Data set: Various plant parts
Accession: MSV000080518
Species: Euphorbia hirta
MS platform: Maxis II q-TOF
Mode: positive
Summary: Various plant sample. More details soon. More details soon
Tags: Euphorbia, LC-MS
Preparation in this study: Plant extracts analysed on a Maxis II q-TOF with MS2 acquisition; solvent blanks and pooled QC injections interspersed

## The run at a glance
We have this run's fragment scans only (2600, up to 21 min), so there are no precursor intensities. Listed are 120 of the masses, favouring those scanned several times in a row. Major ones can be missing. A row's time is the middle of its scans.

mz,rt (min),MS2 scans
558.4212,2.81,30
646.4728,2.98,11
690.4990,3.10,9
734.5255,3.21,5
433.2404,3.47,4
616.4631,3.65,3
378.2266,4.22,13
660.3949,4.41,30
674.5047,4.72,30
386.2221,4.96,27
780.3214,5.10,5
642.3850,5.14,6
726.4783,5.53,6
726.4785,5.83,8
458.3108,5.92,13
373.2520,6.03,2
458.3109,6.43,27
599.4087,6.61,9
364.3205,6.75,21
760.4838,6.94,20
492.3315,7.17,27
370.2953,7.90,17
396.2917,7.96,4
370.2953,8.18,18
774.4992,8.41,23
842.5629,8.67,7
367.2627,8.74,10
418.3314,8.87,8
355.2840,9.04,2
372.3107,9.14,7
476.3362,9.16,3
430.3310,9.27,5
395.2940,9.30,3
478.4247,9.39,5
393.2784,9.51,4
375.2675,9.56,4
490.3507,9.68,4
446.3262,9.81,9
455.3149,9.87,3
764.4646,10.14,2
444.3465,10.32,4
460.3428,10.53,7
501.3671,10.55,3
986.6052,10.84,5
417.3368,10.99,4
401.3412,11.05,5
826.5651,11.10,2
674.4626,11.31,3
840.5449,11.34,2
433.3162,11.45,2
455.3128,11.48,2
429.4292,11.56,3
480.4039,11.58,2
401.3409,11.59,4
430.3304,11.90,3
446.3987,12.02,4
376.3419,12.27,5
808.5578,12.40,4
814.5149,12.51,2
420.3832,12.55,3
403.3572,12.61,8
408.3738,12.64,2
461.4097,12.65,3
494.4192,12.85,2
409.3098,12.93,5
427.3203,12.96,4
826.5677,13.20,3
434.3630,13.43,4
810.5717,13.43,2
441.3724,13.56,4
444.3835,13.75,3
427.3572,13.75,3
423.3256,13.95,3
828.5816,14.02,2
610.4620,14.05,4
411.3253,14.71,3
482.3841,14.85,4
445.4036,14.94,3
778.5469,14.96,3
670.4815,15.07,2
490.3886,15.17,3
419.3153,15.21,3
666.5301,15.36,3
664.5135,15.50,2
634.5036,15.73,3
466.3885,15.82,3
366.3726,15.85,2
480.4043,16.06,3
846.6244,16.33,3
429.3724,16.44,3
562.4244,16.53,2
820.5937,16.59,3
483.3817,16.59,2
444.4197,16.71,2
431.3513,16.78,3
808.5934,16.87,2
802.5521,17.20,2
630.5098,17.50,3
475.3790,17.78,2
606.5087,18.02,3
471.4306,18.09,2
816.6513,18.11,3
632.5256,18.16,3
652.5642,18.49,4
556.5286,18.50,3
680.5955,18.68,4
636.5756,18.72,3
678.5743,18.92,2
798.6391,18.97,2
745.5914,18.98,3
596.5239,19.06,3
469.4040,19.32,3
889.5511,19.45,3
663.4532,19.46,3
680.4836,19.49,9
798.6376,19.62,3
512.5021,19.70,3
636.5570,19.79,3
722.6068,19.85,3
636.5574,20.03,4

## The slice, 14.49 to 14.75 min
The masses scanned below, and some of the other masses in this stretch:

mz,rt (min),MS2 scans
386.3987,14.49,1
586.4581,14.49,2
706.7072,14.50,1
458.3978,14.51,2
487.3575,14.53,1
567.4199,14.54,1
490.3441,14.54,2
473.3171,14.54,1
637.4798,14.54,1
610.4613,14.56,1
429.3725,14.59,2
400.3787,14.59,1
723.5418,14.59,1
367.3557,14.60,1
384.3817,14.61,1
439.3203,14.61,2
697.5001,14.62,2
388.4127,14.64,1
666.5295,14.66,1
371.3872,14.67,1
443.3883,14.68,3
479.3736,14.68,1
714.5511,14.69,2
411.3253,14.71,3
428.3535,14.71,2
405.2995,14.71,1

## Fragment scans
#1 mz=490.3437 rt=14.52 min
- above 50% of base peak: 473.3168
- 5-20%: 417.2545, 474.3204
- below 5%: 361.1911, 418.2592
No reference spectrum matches. Tentative formulas, best first: C30H49ClNO2+ 0.14. Losses from the precursor: NH3 to 473.3168.

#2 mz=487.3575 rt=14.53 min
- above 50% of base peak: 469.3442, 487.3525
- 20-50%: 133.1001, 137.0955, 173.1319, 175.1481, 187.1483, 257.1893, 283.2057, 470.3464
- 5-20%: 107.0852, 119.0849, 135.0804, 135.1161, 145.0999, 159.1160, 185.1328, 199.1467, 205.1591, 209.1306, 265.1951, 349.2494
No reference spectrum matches. Formula: undetermined. By mass alone: 173.1319 C13H17+, 159.1160 C12H15+, 137.0955 C9H13O+, 135.0804 C9H11O+, 119.0849 C9H11+, 107.0852 C8H11+.

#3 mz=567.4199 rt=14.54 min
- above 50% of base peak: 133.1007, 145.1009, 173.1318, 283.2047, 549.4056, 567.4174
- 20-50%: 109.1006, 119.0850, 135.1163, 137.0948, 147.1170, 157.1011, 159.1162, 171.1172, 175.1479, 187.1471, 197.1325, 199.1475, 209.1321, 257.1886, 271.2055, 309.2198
Ion formula C40H55O2+; adduct and structure open. Class: Prenol lipids.
Peaks: m/z 109.1006 C8H13+; m/z 119.0850 C9H11+; m/z 137.0948 C9H13O+; m/z 145.1009 C11H13+; m/z 147.1170 C11H15+; m/z 157.1011 C12H13+; m/z 159.1162 C12H15+; m/z 171.1172 C13H15+; m/z 173.1318 C13H17+; m/z 175.1479 C13H19+; m/z 187.1471 C14H19+; m/z 197.1325 C15H17+; m/z 199.1475 C15H19+; m/z 209.1321 C16H17+; m/z 257.1886 C18H25O+; m/z 271.2055 C19H27O+; m/z 283.2047 C20H27O+; m/z 309.2198 C22H29O+; m/z 549.4056 C40H53O+ (loss of H2O); m/z 567.4174 precursor

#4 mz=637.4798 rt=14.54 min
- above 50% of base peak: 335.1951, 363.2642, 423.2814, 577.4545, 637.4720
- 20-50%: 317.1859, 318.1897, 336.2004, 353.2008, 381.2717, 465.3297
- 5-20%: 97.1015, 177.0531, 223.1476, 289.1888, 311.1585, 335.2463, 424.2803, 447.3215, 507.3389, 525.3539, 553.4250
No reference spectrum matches. Formula: undetermined. By mass alone: 97.1015 C7H13+.

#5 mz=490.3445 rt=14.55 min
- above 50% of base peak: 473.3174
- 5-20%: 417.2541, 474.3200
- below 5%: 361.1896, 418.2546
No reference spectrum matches. Tentative formulas, best first: C30H49ClNO2+ 0.14. Losses from the precursor: NH3 to 473.3174.

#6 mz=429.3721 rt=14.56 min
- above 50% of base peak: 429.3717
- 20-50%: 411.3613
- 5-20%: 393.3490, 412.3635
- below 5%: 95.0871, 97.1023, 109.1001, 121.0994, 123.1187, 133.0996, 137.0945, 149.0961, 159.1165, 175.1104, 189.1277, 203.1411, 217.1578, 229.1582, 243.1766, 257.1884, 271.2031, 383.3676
Ion C29H49O2+, likely [M+H]+ of C29H48O2; structure open.
Structure candidates for C29H48O2 [M+H]+, most likely first: CCC(CCC(C)C1CCC2C3C(=O)C=C4CC(O)CCC4(C)C3CCC12C)C(C)C: 10%; CCC(CCC(C)C1CCC2C3C(C=O)=C4CC(O)CCC4(C)C3CCC12C)C(C)C: 8%; Stigmastane-3,6-dione, CCC(CCC(C)C1CCC2C3CC(=O)C4CC(=O)CCC4(C)C3CCC12C)C(C)C: 4%; none of these: 78%
Peaks: m/z 109.1001 C8H13+; m/z 149.0961 C10H13O+; m/z 159.1165 C12H15+; m/z 175.1104 C12H15O+; m/z 189.1277 C13H17O+; m/z 217.1578 C15H21O+; m/z 229.1582 C16H21O+; m/z 257.1884 C18H25O+ (loss of C11H24O); m/z 383.3676 C28H47+ (loss of CH2O2); m/z 393.3490 C29H45+ (loss of 2 H2O); m/z 411.3613 C29H47O+ (loss of H2O); m/z 429.3717 precursor

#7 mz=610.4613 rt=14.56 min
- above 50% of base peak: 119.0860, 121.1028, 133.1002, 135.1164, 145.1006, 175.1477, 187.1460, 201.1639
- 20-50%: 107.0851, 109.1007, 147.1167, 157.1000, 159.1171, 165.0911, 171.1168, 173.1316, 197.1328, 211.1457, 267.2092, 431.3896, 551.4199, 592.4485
Tentative composition C42H60NO2+.
Peaks: m/z 107.0851 C8H11+; m/z 109.1007 C8H13+; m/z 119.0860 C9H11+; m/z 145.1006 C11H13+; m/z 147.1167 C11H15+; m/z 157.1000 C12H13+; m/z 159.1171 C12H15+; m/z 165.0911 C10H13O2+; m/z 171.1168 C13H15+; m/z 173.1316 C13H17+; m/z 175.1477 C13H19+; m/z 197.1328 C15H17+; m/z 201.1639 C15H21+; m/z 267.2092 C20H27+; m/z 592.4485 C42H58NO+ (loss of H2O)

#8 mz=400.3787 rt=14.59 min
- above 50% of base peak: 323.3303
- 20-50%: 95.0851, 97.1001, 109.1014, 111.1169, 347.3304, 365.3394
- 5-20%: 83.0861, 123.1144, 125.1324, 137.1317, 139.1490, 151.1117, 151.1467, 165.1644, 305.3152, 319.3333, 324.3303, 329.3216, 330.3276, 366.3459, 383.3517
Ion formula C24H50NO3+; adduct and structure open.
Peaks: m/z 83.0861 C6H11+; m/z 95.0851 C7H11+; m/z 97.1001 C7H13+; m/z 109.1014 C8H13+; m/z 111.1169 C8H15+; m/z 125.1324 C9H17+; m/z 137.1317 C10H17+; m/z 151.1117 C10H15O+; m/z 323.3303 C22H43O+ (loss of C2H7NO2); m/z 347.3304 C24H43O+ (loss of 2 H2O + NH3); m/z 365.3394 C24H45O2+ (loss of H2O + NH3); m/z 383.3517 C24H47O3+ (loss of NH3)

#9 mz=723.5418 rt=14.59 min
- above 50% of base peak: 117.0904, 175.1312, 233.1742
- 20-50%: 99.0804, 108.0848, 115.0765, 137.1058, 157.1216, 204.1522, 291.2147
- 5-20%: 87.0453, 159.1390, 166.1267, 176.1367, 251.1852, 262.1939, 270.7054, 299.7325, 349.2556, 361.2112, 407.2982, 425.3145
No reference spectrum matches. Formula: undetermined. By mass alone: 99.0804 C6H11O+.

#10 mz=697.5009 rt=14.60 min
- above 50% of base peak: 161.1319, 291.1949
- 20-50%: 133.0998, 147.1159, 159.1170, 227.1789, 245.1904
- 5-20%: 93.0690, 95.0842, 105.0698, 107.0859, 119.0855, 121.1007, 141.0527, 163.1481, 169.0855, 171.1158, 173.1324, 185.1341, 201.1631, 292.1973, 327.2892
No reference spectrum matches. Tentative formulas, best first: C41H70NaO7+ 0.21; C43H69O7+ 0.10. By mass alone: 173.1324 C13H17+, 171.1158 C13H15+, 163.1481 C12H19+, 159.1170 C12H15+, 147.1159 C11H15+, 119.0855 C9H11+, 107.0859 C8H11+, 105.0698 C8H9+, 93.0690 C7H9+.

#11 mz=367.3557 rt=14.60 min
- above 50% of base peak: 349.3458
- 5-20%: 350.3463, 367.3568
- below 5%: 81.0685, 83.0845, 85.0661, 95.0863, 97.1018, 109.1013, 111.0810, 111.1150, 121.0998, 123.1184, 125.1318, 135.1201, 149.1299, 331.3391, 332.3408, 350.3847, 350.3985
Ion C24H47O2+, likely [M+H]+ of C24H46O2; structure open.
Peaks: m/z 349.3458 C24H45O+ (loss of H2O); m/z 367.3568 precursor

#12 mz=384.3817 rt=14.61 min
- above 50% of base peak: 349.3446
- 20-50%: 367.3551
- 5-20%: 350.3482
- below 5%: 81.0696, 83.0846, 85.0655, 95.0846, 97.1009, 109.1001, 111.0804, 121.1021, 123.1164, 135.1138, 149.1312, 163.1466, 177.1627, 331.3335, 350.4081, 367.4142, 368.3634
Comes out with scan 11, and together they fit one molecule, C24H46O2, as [M+H]+ there and [M+NH4]+ here. That would make the ion C24H50NO2+.
Peaks: m/z 349.3446 C24H45O+ (loss of H2O + NH3); m/z 367.3551 C24H47O2+ (loss of NH3)

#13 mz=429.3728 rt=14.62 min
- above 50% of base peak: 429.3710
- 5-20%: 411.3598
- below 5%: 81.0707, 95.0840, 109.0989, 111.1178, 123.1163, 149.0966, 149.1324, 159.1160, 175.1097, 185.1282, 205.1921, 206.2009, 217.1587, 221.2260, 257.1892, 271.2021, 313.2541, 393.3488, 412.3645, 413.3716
Ion formula C29H49O2+; adduct and structure open. This scan alone may not settle the call.

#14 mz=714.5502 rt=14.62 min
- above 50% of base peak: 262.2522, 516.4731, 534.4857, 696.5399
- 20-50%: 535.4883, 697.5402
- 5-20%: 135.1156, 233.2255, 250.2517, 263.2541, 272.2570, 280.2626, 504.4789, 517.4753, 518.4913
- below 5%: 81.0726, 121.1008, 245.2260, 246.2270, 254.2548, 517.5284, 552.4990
Ion C40H76NO9+, likely [M+H]+ of C40H75NO9; structure open. Class: Sphingolipids.
Peaks: m/z 233.2255 C17H29+; m/z 245.2260 C18H29+; m/z 250.2517 C17H32N+; m/z 262.2522 C18H32N+; m/z 272.2570 C16H34NO2+; m/z 280.2626 C18H34NO+; m/z 518.4913 C34H64NO2+ (loss of C6H12O7); m/z 534.4857 C34H64NO3+ (loss of C6H12O6); m/z 552.4990 C34H66NO4+ (loss of C6H10O5); m/z 696.5399 C40H74NO8+ (loss of H2O)

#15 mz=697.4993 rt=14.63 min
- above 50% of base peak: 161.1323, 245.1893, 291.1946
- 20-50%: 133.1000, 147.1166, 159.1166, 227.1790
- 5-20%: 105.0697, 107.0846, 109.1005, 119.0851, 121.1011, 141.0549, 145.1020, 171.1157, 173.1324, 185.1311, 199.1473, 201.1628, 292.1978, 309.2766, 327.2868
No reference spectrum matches. Formula: undetermined. By mass alone: 173.1324 C13H17+, 159.1166 C12H15+, 147.1166 C11H15+, 141.0549 C7H9O3+, 119.0851 C9H11+, 109.1005 C8H13+, 107.0846 C8H11+, 105.0697 C8H9+.

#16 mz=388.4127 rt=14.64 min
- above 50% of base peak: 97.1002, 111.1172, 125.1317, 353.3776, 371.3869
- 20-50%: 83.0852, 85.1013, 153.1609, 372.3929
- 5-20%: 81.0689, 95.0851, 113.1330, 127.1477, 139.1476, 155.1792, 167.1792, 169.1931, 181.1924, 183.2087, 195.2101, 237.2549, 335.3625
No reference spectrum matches. Formula: undetermined. Losses from the precursor: NH3 to 371.3869. By mass alone: 167.1792 C12H23+, 155.1792 C11H23+, 139.1476 C10H19+, 127.1477 C9H19+, 125.1317 C9H17+, 111.1172 C8H15+, 95.0851 C7H11+, 85.1013 C6H13+, 83.0852 C6H11+.

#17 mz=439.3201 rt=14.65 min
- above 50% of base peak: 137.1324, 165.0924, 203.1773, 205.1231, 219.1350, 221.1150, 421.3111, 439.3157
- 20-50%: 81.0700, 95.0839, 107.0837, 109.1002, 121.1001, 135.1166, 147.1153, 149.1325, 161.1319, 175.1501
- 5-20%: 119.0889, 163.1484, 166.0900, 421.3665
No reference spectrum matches. Formula: undetermined. By mass alone: 163.1484 C12H19+, 137.1324 C10H17+, 81.0700 C6H9+.

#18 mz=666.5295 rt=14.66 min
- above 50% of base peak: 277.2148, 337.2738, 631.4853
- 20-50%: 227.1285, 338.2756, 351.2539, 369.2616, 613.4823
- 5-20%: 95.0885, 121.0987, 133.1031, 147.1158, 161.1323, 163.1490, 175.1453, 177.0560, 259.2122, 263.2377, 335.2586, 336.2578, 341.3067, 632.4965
Tentative composition C39H72NO7+.
Peaks: m/z 147.1158 C11H15+; m/z 277.2148 C18H29O2+; m/z 335.2586 C21H35O3+; m/z 337.2738 C21H37O3+; m/z 351.2539 C24H33NO+•; m/z 369.2616 C21H37O5+; m/z 613.4823 C39H65O5+ (loss of 2 H2O + NH3)

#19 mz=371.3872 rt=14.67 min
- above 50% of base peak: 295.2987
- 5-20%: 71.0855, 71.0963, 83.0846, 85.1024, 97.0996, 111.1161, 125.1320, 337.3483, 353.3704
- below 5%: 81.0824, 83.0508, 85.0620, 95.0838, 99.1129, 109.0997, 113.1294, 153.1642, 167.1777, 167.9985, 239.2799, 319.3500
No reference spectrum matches. Formula: undetermined. By mass alone: 125.1320 C9H17+, 111.1161 C8H15+, 71.0855 C5H11+.

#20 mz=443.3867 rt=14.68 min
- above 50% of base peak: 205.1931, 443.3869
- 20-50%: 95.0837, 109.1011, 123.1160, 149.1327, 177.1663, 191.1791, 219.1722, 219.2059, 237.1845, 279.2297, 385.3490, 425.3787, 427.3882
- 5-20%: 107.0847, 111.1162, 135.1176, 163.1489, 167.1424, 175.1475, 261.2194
Ion C30H51O2+, likely [M+H]+ of C30H50O2; structure open.

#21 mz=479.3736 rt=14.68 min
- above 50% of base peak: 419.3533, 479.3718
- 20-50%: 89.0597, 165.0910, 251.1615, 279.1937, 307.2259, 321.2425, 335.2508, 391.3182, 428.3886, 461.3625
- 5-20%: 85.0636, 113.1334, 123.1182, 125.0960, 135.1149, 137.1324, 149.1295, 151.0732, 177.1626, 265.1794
Tentative composition C29H51O5+.

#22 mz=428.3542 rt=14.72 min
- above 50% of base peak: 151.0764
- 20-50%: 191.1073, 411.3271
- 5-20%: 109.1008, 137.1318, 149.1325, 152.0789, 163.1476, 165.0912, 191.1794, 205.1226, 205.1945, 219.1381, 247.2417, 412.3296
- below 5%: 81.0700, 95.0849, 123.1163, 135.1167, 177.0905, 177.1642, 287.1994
Ion formula C28H46NO2+; adduct and structure open.

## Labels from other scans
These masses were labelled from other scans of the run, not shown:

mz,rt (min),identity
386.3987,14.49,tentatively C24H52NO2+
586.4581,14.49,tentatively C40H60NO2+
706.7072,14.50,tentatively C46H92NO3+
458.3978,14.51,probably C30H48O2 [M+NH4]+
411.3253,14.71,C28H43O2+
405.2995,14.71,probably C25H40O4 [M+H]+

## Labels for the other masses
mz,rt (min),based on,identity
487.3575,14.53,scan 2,unknown
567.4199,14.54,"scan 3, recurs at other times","C40H55O2+ (perhaps background, or a peak's tail)"
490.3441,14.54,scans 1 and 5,unknown
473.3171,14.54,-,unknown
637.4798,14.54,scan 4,unknown
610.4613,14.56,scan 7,tentatively C42H60NO2+
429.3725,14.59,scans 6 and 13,probably C29H48O2 [M+H]+
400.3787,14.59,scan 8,C24H50NO3+
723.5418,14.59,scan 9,unknown
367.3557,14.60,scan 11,probably C24H46O2 [M+H]+
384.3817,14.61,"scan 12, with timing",probably [M+NH4]+ of the molecule that gives 367.3557 (C24H46O2)
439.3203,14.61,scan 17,unknown
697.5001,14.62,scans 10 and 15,unknown
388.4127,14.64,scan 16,unknown
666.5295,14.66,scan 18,tentatively C39H72NO7+
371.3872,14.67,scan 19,unknown
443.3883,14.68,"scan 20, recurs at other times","probably C30H50O2 [M+H]+ (perhaps background, or a peak's tail)"
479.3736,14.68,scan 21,tentatively C29H51O5+
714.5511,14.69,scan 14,probably C40H75NO9 [M+H]+
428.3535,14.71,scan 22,probably C28H46NO2+

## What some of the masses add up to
- At 14.60 min, 2 masses probably come from one molecule, C24H46O2: 367.3557 [M+H]+ and 384.3817 [M+NH4]+.